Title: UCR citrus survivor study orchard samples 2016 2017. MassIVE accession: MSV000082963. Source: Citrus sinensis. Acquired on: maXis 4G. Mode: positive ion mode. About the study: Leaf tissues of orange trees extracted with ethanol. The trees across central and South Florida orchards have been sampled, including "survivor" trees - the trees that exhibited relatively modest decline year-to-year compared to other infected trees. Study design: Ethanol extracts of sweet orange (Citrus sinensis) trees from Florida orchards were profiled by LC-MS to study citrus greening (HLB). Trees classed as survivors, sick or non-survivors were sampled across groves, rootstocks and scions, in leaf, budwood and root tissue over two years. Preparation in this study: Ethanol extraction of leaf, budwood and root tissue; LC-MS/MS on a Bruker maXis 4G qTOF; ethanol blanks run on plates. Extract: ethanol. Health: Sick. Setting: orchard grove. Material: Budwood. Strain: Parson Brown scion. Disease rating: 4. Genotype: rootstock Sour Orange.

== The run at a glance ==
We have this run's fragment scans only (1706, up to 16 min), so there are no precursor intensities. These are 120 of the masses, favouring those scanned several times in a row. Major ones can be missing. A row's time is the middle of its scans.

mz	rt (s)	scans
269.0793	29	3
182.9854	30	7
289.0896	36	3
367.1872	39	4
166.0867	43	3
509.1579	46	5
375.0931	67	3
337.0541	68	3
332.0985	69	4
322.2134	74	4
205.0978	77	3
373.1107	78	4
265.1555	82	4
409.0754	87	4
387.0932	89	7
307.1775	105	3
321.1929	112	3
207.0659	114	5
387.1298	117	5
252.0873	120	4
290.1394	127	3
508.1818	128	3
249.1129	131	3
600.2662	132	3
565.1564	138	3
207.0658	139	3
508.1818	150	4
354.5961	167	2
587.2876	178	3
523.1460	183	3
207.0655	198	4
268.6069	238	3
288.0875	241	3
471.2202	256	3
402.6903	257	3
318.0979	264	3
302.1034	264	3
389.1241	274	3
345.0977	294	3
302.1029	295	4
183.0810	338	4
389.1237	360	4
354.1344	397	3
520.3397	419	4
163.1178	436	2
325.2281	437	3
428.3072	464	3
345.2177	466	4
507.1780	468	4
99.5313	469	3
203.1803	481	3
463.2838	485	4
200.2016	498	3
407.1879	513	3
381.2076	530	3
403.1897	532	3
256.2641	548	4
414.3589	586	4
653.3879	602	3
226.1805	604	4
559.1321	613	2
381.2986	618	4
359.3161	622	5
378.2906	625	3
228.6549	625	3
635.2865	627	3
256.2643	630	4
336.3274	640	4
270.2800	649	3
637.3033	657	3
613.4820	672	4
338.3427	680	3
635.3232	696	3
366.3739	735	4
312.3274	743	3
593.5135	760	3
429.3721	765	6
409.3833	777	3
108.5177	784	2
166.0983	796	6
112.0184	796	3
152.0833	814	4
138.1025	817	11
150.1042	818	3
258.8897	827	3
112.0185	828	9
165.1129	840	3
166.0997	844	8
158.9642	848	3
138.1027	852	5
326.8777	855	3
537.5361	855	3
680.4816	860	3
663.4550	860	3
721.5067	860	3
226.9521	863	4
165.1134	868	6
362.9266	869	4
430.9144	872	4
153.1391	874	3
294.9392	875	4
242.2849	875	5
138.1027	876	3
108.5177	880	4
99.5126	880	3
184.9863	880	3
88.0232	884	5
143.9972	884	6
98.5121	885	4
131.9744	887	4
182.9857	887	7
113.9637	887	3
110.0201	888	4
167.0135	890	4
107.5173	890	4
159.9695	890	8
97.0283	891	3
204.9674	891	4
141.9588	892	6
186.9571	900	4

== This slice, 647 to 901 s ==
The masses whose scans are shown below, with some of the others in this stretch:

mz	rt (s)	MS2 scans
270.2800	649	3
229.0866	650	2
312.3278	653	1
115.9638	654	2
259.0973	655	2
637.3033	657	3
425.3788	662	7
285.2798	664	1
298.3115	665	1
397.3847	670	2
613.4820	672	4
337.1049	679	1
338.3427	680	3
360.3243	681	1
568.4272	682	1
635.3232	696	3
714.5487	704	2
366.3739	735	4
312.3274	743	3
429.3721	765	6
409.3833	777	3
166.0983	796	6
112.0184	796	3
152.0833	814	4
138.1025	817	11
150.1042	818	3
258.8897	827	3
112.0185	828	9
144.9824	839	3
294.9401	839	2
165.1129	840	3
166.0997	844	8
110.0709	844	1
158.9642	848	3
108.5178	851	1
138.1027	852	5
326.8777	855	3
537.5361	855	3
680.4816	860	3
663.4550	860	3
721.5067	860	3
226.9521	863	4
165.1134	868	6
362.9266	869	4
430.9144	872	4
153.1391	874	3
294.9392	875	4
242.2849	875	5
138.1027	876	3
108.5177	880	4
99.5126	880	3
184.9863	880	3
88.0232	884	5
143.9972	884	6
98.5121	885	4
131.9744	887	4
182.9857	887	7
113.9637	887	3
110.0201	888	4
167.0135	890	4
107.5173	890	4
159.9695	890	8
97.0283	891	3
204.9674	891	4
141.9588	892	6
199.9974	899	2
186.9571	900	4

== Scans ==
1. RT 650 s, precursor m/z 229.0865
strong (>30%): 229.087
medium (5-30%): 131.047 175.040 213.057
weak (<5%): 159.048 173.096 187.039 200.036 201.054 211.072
Precursor loses C2H4 to 201.054, C3H6 to 187.039. Composition C14H13O3+; not identified further.

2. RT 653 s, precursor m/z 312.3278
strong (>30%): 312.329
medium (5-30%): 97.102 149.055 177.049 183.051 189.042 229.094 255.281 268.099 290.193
Tentative composition C20H42NO+. A better scan would help confirm this.

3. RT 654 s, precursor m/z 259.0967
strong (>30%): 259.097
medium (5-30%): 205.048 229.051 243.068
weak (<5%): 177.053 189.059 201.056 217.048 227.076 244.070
Assigned ions: 229.051 C13H9O4+, 201.056 C12H9O3+, 177.053 C10H9O3+. Composition C15H15O4+; not identified further.

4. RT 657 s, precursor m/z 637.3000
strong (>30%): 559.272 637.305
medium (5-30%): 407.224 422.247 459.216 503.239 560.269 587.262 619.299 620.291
Tentative composition C37H41N4O6+. A better scan would help confirm this.

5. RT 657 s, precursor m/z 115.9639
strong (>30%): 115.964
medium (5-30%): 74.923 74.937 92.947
Reads as inorganic or metal-containing ion. A better scan would help confirm this.

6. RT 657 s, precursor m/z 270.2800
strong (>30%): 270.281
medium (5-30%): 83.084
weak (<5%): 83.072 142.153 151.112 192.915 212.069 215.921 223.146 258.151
Tentative composition C17H36NO+. A better scan would help confirm this.

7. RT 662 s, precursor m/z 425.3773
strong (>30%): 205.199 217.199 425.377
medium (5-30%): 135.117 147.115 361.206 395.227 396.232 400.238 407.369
Precursor loses H2O to 407.369. Peaks explained: 407.369 C30H47+, 135.117 C10H15+. Tentative composition C30H49O+. Much of the strong signal is not assigned to this ion.

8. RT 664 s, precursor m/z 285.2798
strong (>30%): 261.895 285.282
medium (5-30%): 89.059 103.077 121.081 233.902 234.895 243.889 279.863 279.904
Tentative composition C18H37O2+. A better scan would help confirm this.

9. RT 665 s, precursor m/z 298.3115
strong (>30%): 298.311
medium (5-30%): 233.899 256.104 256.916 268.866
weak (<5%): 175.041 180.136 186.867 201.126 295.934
Composition C19H40NO+; not identified further. A better scan would help confirm this.

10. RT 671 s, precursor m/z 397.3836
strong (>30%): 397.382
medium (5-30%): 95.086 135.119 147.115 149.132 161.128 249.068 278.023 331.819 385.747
Tentative composition C29H49+. A better scan would help confirm this.

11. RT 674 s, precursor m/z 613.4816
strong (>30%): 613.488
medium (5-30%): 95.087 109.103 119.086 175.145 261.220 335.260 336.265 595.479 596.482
Likely formula C39H64O5 ([M+H]+, ion C39H65O5+).

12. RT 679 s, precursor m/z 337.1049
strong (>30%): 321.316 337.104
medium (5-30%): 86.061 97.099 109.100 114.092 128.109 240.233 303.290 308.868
Tentative composition C18H18NaO5+. This spectrum alone may not be enough to confirm it. Much of the strong signal is not assigned to this ion.

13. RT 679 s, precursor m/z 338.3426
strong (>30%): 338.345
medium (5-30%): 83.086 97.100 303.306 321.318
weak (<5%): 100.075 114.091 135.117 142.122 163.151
Precursor loses NH3 to 321.318, H2O + NH3 to 303.306. A weak lead: FA 22:1 amide, C22H43NO, [M+H]+.

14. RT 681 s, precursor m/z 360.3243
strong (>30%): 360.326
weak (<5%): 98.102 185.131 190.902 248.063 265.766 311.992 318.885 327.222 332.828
Appears at about the same time as scan 13, and together they fit one molecule, C22H43NO, as [M+H]+ there and [M+Na]+ here. The ion is then C22H43NNaO+.

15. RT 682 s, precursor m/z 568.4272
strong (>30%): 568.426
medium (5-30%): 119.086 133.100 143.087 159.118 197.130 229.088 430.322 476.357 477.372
Low-mass fragments fit 159.118 C12H15+, 143.087 C11H11+.

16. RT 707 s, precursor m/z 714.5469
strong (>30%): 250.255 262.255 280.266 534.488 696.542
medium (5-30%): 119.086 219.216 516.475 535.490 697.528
Precursor loses H2O to 696.542, C6H12O6 to 534.488. Likely the lipid HexCer 34:2;O3 (C40H75NO9, [M+H]+).

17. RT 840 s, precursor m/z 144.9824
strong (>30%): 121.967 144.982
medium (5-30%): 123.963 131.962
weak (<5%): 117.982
Reads as inorganic or metal-containing ion.

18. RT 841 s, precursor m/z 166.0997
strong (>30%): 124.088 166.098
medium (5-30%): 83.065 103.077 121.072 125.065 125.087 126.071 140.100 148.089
Precursor loses H2O to 148.089, C2H2O to 124.088.

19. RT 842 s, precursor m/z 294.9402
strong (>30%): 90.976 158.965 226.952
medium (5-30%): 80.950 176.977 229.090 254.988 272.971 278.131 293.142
Reads as salt cluster ion.

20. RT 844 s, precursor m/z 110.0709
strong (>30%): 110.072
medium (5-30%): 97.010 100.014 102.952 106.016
Likely formula C5H7N3 ([M+H]+, ion C5H8N3+).

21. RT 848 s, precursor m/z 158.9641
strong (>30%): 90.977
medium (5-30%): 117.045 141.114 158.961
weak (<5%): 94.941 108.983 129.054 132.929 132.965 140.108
Reads as salt cluster ion. A better scan would help confirm this.

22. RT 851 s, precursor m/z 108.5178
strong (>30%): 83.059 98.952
Reads as inorganic or metal-containing ion. A better scan would help confirm this.

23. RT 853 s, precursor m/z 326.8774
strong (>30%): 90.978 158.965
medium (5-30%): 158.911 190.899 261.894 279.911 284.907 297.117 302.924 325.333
Likely salt cluster ion: C2H4O4Cl2F3Na3K+. A better scan would help confirm this.

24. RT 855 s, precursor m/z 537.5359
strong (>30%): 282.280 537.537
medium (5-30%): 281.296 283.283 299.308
Fragment formulas: 299.308 C18H39N2O+, 282.280 C18H36NO+, 281.296 C18H37N2+. Tentatively N-[2-(hexadecanoylamino)ethyl]hexadecanamide, CCCCCCCCCCCCCCCC(=O)NCCNC(=O)CCCCCCCCCCCCCCC or a related isomer (C34H68N2O2, [M+H]+). Likely class: Fatty Acyls.

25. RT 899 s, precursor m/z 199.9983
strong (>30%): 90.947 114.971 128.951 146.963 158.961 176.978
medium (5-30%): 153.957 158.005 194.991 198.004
Precursor loses C2H6O to 153.957.

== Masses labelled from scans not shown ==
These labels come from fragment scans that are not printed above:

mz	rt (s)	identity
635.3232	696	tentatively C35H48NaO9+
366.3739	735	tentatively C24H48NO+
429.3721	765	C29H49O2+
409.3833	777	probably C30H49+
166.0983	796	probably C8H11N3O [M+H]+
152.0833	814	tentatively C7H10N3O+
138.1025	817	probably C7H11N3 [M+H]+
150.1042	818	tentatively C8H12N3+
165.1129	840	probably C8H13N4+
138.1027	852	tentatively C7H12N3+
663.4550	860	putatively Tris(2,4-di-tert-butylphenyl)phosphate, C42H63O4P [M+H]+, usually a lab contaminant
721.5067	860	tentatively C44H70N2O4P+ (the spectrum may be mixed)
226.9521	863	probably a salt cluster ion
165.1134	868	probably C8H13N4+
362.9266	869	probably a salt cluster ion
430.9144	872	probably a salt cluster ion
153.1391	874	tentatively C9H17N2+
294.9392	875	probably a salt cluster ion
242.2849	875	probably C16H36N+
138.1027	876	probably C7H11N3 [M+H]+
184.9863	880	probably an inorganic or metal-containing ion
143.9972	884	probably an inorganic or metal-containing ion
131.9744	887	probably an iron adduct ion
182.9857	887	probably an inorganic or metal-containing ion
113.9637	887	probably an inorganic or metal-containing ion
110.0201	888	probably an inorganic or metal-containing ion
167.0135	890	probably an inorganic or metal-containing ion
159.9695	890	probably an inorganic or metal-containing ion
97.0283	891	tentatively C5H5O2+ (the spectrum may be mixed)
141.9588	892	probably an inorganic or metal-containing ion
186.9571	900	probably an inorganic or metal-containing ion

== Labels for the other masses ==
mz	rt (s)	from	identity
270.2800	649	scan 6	tentatively C17H36NO+
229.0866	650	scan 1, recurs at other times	probably C14H13O3+ (perhaps background, or a peak's tail)
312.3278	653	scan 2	tentatively C20H42NO+
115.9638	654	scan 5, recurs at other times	probably an inorganic or metal-containing ion (perhaps background, or a peak's tail)
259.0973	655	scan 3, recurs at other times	probably C15H15O4+ (perhaps background, or a peak's tail)
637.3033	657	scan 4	tentatively C37H41N4O6+
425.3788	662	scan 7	tentatively C30H49O+ (the spectrum may be mixed)
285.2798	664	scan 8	tentatively C18H37O2+
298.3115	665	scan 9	probably C19H40NO+
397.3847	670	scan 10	tentatively C29H49+
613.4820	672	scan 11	probably C39H64O5 [M+H]+
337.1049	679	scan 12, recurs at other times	tentatively C18H18NaO5+ (the spectrum may be mixed) (perhaps background, or a peak's tail)
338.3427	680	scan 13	tentatively FA 22:1 amide, C22H43NO [M+H]+, usually a lab contaminant
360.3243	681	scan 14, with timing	probably [M+Na]+ of the molecule that gives 338.3427 (tentatively FA 22:1 amide), usually a lab contaminant
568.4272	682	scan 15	not assigned
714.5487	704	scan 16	likely HexCer 34:2;O3, C40H75NO9 [M+H]+
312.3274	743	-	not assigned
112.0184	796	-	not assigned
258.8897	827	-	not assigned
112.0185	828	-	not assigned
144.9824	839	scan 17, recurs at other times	probably an inorganic or metal-containing ion (perhaps background, or a peak's tail)
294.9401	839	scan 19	probably a salt cluster ion
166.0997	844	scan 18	not assigned
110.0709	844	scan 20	probably C5H7N3 [M+H]+
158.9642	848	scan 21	probably a salt cluster ion
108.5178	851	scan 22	probably an inorganic or metal-containing ion
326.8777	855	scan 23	probably a salt cluster ion
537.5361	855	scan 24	tentatively N-[2-(hexadecanoylamino)ethyl]hexadecanamide or an isomer, C34H68N2O2 [M+H]+, usually a lab contaminant
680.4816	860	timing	probably [M+NH4]+ of the molecule that gives 663.4550 (putatively Tris(2,4-di-tert-butylphenyl)phosphate), usually a lab contaminant
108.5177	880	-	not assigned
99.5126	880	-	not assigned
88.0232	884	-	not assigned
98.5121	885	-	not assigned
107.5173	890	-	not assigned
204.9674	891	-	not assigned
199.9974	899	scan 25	not assigned

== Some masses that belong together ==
- At 680 s, 2 masses probably come from one molecule, tentatively FA 22:1 amide (C22H43NO), usually a lab contaminant: 338.3427 [M+H]+ and 360.3243 [M+Na]+.
- At 860 s, 2 masses probably come from one molecule, putatively Tris(2,4-di-tert-butylphenyl)phosphate (C42H63O4P), usually a lab contaminant: 663.4550 [M+H]+ and 680.4816 [M+NH4]+.